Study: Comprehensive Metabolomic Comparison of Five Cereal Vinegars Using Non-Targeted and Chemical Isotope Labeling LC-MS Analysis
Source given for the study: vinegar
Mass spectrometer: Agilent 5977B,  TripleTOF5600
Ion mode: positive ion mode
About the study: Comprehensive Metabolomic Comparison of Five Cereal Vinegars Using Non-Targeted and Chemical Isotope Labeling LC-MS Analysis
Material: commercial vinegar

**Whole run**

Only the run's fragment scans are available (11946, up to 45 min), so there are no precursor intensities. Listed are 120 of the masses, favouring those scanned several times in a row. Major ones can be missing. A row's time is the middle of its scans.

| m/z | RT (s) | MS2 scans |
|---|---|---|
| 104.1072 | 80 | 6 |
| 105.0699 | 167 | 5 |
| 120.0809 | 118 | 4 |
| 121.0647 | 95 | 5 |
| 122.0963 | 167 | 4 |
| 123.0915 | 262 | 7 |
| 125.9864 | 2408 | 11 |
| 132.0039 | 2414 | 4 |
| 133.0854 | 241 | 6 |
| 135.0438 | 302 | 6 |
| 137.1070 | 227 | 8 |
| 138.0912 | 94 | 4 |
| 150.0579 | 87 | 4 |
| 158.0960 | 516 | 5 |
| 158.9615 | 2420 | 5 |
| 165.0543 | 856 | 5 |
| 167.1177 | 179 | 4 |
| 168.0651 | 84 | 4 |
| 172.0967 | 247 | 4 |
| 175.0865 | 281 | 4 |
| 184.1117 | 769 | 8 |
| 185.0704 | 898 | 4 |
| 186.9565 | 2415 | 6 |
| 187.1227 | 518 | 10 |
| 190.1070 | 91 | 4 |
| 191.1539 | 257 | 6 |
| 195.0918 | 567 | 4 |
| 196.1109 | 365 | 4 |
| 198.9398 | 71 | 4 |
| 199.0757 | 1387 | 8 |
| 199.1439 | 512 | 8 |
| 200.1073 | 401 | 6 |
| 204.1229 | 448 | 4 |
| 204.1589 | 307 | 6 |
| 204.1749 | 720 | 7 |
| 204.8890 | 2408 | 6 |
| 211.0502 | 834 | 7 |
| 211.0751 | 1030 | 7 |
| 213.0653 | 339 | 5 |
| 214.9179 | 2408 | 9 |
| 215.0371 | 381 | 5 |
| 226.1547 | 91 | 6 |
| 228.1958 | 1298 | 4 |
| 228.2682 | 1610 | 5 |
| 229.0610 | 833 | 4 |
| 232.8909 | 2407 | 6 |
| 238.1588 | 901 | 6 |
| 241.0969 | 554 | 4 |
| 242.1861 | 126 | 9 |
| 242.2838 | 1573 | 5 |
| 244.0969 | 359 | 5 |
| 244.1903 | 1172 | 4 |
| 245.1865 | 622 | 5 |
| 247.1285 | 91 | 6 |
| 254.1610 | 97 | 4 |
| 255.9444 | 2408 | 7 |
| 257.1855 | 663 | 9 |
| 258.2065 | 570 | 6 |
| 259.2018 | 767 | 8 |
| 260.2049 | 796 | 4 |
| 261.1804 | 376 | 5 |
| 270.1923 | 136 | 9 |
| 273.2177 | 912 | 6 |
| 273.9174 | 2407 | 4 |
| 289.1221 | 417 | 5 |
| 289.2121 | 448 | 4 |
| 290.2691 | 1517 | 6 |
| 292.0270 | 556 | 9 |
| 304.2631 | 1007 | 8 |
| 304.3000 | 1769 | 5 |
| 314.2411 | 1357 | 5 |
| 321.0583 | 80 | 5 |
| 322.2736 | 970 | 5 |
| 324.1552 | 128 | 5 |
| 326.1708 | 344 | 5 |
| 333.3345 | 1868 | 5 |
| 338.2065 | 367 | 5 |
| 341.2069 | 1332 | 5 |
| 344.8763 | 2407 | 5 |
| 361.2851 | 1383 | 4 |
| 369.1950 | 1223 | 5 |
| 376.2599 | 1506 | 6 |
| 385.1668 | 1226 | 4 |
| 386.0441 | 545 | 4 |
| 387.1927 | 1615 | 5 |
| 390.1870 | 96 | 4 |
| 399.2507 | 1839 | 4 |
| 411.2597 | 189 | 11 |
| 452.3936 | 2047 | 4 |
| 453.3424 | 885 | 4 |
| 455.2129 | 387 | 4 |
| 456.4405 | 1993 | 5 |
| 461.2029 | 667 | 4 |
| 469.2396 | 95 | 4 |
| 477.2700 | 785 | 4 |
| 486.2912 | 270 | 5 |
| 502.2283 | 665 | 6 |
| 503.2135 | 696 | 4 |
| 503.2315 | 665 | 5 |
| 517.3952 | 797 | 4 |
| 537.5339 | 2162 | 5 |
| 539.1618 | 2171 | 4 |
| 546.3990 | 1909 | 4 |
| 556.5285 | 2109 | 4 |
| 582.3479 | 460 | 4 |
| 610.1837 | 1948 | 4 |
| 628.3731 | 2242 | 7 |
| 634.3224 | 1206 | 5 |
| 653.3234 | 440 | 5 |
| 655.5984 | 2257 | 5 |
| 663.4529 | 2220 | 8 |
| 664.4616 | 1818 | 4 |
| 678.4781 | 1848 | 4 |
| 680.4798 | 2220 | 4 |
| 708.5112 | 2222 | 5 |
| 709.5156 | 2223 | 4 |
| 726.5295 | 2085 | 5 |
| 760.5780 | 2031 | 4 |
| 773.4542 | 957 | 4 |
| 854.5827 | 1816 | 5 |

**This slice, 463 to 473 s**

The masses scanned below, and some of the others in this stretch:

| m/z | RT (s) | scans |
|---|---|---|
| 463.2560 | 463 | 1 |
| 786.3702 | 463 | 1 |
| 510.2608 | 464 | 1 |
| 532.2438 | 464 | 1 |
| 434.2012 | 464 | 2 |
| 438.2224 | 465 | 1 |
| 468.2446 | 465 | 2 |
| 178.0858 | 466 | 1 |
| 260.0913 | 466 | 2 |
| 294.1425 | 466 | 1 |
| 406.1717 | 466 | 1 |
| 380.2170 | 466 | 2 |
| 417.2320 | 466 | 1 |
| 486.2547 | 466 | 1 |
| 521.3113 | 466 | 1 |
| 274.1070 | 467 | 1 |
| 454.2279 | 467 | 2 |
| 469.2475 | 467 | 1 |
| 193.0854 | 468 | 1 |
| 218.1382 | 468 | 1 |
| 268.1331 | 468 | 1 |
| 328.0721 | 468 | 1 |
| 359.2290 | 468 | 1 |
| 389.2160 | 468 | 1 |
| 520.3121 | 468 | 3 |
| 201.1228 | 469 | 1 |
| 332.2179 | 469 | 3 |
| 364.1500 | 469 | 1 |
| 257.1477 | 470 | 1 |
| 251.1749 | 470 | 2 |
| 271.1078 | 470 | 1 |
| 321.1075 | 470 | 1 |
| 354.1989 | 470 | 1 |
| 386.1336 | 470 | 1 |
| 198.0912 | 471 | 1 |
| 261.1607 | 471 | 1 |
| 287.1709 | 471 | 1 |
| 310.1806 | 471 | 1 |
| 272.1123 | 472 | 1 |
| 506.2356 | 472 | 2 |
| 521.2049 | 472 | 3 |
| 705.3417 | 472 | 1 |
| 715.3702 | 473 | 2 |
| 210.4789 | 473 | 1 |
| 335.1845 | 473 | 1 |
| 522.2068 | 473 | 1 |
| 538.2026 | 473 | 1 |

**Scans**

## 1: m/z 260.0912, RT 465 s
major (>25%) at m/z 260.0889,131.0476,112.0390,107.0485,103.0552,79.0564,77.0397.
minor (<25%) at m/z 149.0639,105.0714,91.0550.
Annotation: Small ions: 112.0390 C5H6NO2+, 103.0552 C8H7+, 77.0397 C6H5+.

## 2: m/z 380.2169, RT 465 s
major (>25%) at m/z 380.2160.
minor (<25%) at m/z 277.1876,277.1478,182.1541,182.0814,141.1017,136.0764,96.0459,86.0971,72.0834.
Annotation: Small ions: 86.0971 C5H12N+. Commonly read as 86.0971 (leucine or isoleucine immonium), though other structures fit.

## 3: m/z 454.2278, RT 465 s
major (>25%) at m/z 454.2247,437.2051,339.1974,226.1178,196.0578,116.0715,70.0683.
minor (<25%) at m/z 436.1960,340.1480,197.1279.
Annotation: Neutral losses: NH3 to 437.2051. Small ions: 116.0715 C5H10NO2+.

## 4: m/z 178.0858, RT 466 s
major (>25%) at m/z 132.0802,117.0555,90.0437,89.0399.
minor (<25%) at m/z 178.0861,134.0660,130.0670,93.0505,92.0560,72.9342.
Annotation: Composition C10H12NO2+; not identified further. A better scan would help confirm this. Some main peaks are unassigned, so the spectrum may be mixed.

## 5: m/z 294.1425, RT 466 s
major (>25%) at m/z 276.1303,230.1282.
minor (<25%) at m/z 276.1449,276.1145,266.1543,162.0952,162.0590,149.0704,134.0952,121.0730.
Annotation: Ion formula probably C12H21N3NaO4+. This ion alone may not settle the call.

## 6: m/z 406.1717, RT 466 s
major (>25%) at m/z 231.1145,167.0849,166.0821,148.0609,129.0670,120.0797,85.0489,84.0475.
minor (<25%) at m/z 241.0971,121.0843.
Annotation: Ion formula probably C18H24N5O6+.

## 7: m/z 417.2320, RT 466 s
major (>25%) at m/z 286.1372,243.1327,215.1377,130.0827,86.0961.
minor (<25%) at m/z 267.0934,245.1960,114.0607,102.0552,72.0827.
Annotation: Small ions: 102.0552 C4H8NO2+, 86.0961 C5H12N+. Commonly read as 86.0961 (leucine or isoleucine immonium), though other structures fit.

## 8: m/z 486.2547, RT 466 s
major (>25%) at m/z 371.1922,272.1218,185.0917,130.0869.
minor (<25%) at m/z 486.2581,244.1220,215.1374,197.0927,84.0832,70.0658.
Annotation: Ion formula probably C21H36N5O8+. This ion alone may not settle the call. (p = 0.78).
Fragment ions:
  486.2581 C21H36N5O8+ precursor
  371.1922 C16H27N4O6+
  272.1218 C6H18N5O7+
  197.0927 C9H13N2O3+
  185.0917 C8H13N2O3+
  130.0869 C6H12NO2+
  70.0658 C4H8N+

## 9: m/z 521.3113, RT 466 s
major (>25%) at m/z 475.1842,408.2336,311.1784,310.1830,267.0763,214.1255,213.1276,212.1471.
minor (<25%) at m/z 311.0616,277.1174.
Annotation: Ion formula probably C26H42N5O6+. The selected precursor is its M+1 isotope peak. (p = 0.72)

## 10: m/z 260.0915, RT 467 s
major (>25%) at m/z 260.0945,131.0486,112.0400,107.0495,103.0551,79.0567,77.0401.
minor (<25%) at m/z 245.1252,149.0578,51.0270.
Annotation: Neutral losses: C5H7NO3 to 131.0486. Small ions: 112.0400 C5H6NO2+, 103.0551 C8H7+.

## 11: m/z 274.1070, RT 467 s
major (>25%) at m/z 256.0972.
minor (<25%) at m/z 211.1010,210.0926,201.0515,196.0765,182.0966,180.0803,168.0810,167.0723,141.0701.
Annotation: Ion C15H16NO4+, likely [M+H]+ of C15H15NO4; structure open. (p = 0.75).
Fragment ions:
  256.0972 C15H14NO3+ loss of H2O
  211.1010 C14H13NO+•
  210.0926 C14H12NO+ loss of CH2O2 + H2O
  196.0765 C13H10NO+ loss of C2H6O3
  182.0966 C13H12N+ loss of C2H4O4
  180.0803 C13H10N+ loss of C2H6O4
  168.0810 C12H10N+
  141.0701 C11H9+

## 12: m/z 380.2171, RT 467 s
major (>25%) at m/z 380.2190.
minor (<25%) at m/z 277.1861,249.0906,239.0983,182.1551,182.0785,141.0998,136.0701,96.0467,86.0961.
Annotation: Small ions: 86.0961 C5H12N+. Commonly read as 86.0961 (leucine or isoleucine immonium), though other structures fit.

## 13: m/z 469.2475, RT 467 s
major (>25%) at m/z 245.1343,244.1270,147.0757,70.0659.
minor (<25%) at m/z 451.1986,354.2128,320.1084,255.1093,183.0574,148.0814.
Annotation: Ion C21H34N5O7+, likely [M+H]+ of C21H33N5O7; structure open. (p = 0.89) Likely class: Polypeptides. The selected precursor is its M+1 isotope peak.

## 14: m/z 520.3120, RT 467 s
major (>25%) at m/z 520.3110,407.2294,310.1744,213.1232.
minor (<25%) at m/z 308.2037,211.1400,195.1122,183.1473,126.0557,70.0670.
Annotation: Ion C26H42N5O6+, likely [M+H]+ of C26H41N5O6; structure open. (p = 1.00). Likely class: Polypeptides.
Structure candidates for C26H41N5O6 [M+H]+, most likely first:
  CCC(C)C(N)C(=O)N1CCCC1C(=O)N1CCCC1C(=O)N1CCCC1C(=O)N1CCCC1C(=O)O (in silico) 12%
  CC(C)CC(N)C(=O)N1CCCC1C(=O)N1CCCC1C(=O)N1CCCC1C(=O)N1CCCC1C(=O)O (in silico) 8%
  other 80%
Fragment ions:
  520.3110 C26H42N5O6+ precursor
  407.2294 C20H31N4O5+
  310.1744 C10H24N5O6+
  308.2037 C21H26NO+
  213.1232 C10H17N2O3+
  211.1400 C6H19N4O4+
  126.0557 C6H8NO2+

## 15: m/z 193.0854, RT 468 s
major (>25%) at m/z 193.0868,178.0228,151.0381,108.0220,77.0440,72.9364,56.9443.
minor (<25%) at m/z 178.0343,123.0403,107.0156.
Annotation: Ion formula probably C11H13O3+.

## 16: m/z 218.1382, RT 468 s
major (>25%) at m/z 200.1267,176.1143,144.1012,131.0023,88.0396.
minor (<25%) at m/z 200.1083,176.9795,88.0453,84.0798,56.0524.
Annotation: Composition C10H20NO4+; not identified further. A better scan would help confirm this.

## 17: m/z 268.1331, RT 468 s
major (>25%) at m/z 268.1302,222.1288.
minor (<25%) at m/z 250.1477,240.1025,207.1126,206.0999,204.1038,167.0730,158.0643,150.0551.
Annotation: Candidate ion formulas, none certain: C17H18NO2+, score 0.90. If right, neutral C17H17NO2, [M+H]+. If C17H18NO2+: fragments: 240.1025 C15H14NO2+, 222.1288 C16H16N+, 204.1038 C12H14NO2+, 150.0551 C8H8NO2+. Neutral losses: C2H4 to 240.1025, CH2O2 to 222.1288.

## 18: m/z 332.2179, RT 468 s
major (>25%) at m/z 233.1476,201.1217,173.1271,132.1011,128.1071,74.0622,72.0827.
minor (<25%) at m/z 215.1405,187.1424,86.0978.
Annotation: Small ions: 86.0978 C5H12N+. Commonly read as 86.0978 (leucine or isoleucine immonium), though other structures fit.

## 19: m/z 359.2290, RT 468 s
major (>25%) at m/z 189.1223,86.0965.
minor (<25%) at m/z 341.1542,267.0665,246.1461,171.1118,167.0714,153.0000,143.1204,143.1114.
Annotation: Ion formula probably C16H31N4O5+. (p = 0.59).
Fragment ions:
  246.1461 C10H20N3O4+
  167.0714 C9H11O3+
  86.0965 C5H12N+

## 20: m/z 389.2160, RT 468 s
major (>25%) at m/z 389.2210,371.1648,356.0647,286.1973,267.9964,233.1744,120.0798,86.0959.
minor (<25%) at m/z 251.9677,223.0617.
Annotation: Small ions: 86.0959 C5H12N+. Commonly read as 86.0959 (leucine or isoleucine immonium), though other structures fit.

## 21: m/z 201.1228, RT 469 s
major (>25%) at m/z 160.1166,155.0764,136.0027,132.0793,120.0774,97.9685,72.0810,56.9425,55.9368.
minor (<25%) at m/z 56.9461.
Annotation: Neutral losses: C5H7NO3 to 72.0810. Small ions: 72.0810 C4H10N+.

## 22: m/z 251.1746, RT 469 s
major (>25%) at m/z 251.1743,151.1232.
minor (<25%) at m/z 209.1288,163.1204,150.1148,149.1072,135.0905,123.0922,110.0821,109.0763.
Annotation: Composition C14H23N2O2+; not identified further. (p = 0.99).
Fragment ions:
  251.1743 C14H23N2O2+ precursor
  209.1288 C11H17N2O2+ loss of C3H6
  151.1232 C9H15N2+
  150.1148 C9H14N2+•
  149.1072 C9H13N2+
  123.0922 C7H11N2+
  109.0763 C6H9N2+

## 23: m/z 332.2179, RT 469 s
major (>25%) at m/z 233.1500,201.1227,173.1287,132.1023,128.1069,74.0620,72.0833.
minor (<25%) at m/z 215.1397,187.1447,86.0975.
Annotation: Composition C15H30N3O5+; not identified further. (p = 1.00). Likely class: Polypeptides.
Fragment ions:
  233.1500 C10H21N2O4+ loss of C5H9NO
  215.1397 C10H19N2O3+
  201.1227 C9H17N2O3+
  187.1447 C9H19N2O2+
  173.1287 C8H17N2O2+
  132.1023 C6H14NO2+
  128.1069 C7H14NO+
  86.0975 C5H12N+

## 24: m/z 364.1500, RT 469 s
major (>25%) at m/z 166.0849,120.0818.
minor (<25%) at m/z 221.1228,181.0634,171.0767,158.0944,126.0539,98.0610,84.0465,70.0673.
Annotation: Composition C17H22N3O6+; not identified further. (p = 0.97).
Fragment ions:
  171.0767 C7H11N2O3+
  120.0818 C8H10N+
  98.0610 C5H8NO+

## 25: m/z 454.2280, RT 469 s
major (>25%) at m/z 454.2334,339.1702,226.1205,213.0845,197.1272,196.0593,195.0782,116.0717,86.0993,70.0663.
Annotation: Small ions: 116.0717 C5H10NO2+, 70.0663 C4H8N+. Commonly read as 70.0663 (proline immonium), though other structures fit.

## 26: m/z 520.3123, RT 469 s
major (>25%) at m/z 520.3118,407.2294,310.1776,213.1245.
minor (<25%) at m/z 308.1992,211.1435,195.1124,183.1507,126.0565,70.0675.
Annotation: Ion C26H42N5O6+, likely [M+H]+ of C26H41N5O6; structure open. (p = 1.00). Likely class: Polypeptides.
Structure candidates for C26H41N5O6 [M+H]+, most likely first:
  CCC(C)C(N)C(=O)N1CCCC1C(=O)N1CCCC1C(=O)N1CCCC1C(=O)N1CCCC1C(=O)O (in silico) 12%
  CC(C)CC(N)C(=O)N1CCCC1C(=O)N1CCCC1C(=O)N1CCCC1C(=O)N1CCCC1C(=O)O (in silico) 8%
  other 80%
Fragment ions:
  520.3118 C26H42N5O6+ precursor
  407.2294 C20H31N4O5+
  310.1776 C15H24N3O4+
  213.1245 C10H17N2O3+
  195.1124 C10H15N2O2+
  183.1507 C10H19N2O+

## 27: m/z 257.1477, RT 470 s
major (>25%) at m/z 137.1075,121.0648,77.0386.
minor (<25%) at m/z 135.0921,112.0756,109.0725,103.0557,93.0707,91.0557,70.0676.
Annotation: Ion formula probably C12H21N2O4+. This spectrum alone may not be enough to confirm it. (p = 0.66).
Fragment ions:
  137.1075 C8H13N2+
  135.0921 C8H11N2+
  121.0648 C8H9O+
  112.0756 C6H10NO+
  93.0707 C7H9+
  77.0386 C6H5+

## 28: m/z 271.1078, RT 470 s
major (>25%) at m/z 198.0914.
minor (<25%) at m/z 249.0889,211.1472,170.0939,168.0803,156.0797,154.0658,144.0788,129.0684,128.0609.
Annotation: Ion C15H15N2O3+, likely [M+H]+ of C15H14N2O3; structure open. (p = 0.93).
Fragment ions:
  198.0914 C13H12NO+ loss of C2H3NO2
  168.0803 C12H10N+
  154.0658 C11H8N+

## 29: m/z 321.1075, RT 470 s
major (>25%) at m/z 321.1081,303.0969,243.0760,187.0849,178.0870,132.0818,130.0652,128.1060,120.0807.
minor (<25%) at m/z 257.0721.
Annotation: Neutral losses: H2O to 303.0969. Small ions: 132.0818 C9H10N+, 130.0652 C9H8N+, 120.0807 C8H10N+. Commonly read as 130.0652 (indole methylene), 120.0807 (phenylalanine immonium), though other structures fit.

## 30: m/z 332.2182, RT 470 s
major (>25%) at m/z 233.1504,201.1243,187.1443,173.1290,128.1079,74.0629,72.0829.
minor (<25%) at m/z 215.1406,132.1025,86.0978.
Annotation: Composition C15H30N3O5+; not identified further. (p = 1.00). Likely class: Polypeptides.
Fragment ions:
  233.1504 C10H21N2O4+ loss of C5H9NO
  215.1406 C10H19N2O3+
  201.1243 C9H17N2O3+
  187.1443 C9H19N2O2+
  173.1290 C8H17N2O2+
  132.1025 C6H14NO2+
  128.1079 C7H14NO+

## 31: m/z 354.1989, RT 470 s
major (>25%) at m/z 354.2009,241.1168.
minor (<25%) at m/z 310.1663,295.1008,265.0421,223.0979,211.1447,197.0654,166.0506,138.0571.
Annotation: [M+Na]+ of C15H29N3O5; a weak lead is Ile-Thr-Val, CCC(C)C(N)C(=O)NC(C(=O)NC(C(=O)O)C(C)C)C(C)O or something close to it. (p = 0.51). Likely class: Polypeptides. This ion alone may not settle the call.
Fragment ions:
  354.2009 C15H29N3NaO5+ precursor
  241.1168 C9H18N2NaO4+
  223.0979 C12H15O4+
  166.0506 C8H8NO3+

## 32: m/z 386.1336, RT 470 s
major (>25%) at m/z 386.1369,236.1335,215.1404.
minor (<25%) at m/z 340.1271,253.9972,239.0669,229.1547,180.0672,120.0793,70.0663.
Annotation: Small ions: 70.0663 C4H8N+. Commonly read as 70.0663 (proline immonium), though other structures fit.

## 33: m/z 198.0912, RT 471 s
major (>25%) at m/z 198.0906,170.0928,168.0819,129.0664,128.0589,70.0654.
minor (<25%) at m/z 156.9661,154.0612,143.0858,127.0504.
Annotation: Neutral losses: CH2O to 168.0819. Small ions: 143.0858 C11H11+, 70.0654 C4H8N+. Commonly read as 70.0654 (proline immonium), though other structures fit.

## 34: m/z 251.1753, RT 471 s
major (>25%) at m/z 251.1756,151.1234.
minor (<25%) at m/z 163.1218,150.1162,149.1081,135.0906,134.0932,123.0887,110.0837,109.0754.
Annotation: Composition C14H23N2O2+; not identified further. (p = 0.99).
Fragment ions:
  251.1756 C14H23N2O2+ precursor
  151.1234 C9H15N2+
  150.1162 C9H14N2+•
  149.1081 C9H13N2+
  109.0754 C6H9N2+

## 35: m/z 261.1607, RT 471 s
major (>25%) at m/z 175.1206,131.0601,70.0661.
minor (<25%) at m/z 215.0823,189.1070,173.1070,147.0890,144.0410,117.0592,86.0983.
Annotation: Small ions: 131.0601 C8H7N2+, 70.0661 C4H8N+. Commonly read as 70.0661 (proline immonium), though other structures fit.

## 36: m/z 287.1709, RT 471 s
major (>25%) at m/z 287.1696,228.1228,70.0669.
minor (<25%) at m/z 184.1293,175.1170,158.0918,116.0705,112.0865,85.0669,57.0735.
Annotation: Small ions: 116.0705 C5H10NO2+.

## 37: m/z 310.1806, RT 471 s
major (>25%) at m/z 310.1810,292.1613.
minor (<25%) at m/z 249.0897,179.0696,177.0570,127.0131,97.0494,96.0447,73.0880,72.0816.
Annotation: Small ions: 72.0816 C4H10N+.

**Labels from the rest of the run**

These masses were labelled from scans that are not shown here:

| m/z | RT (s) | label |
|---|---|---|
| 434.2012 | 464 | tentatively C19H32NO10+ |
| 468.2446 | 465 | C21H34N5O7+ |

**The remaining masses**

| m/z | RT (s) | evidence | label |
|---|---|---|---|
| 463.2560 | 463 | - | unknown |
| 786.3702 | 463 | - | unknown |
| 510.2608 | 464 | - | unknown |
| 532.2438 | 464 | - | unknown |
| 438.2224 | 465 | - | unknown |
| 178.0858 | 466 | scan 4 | probably C10H12NO2+ (the spectrum may be mixed) |
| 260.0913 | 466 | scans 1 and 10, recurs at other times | unknown (perhaps background, or a peak's tail) |
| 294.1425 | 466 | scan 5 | tentatively C12H21N3NaO4+ |
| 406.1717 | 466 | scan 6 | tentatively C18H24N5O6+ |
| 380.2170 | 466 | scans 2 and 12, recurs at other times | unknown (perhaps background, or a peak's tail) |
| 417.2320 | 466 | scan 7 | unknown |
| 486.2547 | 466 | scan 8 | tentatively C21H36N5O8+ |
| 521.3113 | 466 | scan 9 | perhaps an isotope peak of C26H42N5O6+ |
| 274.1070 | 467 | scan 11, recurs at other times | probably C15H15NO4 [M+H]+ (perhaps background, or a peak's tail) |
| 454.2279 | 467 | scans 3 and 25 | unknown |
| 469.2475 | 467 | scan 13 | perhaps an isotope peak of C21H34N5O7+ |
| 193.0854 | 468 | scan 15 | tentatively C11H13O3+ |
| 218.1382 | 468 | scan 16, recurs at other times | probably C10H20NO4+ (perhaps background, or a peak's tail) |
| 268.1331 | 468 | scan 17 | unknown |
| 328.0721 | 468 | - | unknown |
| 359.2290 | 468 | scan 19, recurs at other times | tentatively C16H31N4O5+ (perhaps background, or a peak's tail) |
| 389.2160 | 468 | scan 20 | unknown |
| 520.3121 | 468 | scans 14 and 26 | probably C26H41N5O6 [M+H]+ |
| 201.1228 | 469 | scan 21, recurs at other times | unknown (perhaps background, or a peak's tail) |
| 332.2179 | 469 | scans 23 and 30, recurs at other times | C15H30N3O5+ (perhaps background, or a peak's tail) |
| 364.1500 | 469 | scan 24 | C17H22N3O6+ |
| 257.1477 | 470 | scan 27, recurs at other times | tentatively C12H21N2O4+ (perhaps background, or a peak's tail) |
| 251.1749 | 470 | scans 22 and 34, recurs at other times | C14H23N2O2+ (perhaps background, or a peak's tail) |
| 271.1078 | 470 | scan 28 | probably C15H14N2O3 [M+H]+ |
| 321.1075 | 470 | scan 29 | unknown |
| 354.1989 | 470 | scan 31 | tentatively Ile-Thr-Val or an isomer, C15H29N3O5 [M+Na]+ |
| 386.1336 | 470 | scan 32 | unknown |
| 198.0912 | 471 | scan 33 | unknown |
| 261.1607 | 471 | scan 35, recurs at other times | unknown (perhaps background, or a peak's tail) |
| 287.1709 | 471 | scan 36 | unknown |
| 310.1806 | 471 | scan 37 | unknown |
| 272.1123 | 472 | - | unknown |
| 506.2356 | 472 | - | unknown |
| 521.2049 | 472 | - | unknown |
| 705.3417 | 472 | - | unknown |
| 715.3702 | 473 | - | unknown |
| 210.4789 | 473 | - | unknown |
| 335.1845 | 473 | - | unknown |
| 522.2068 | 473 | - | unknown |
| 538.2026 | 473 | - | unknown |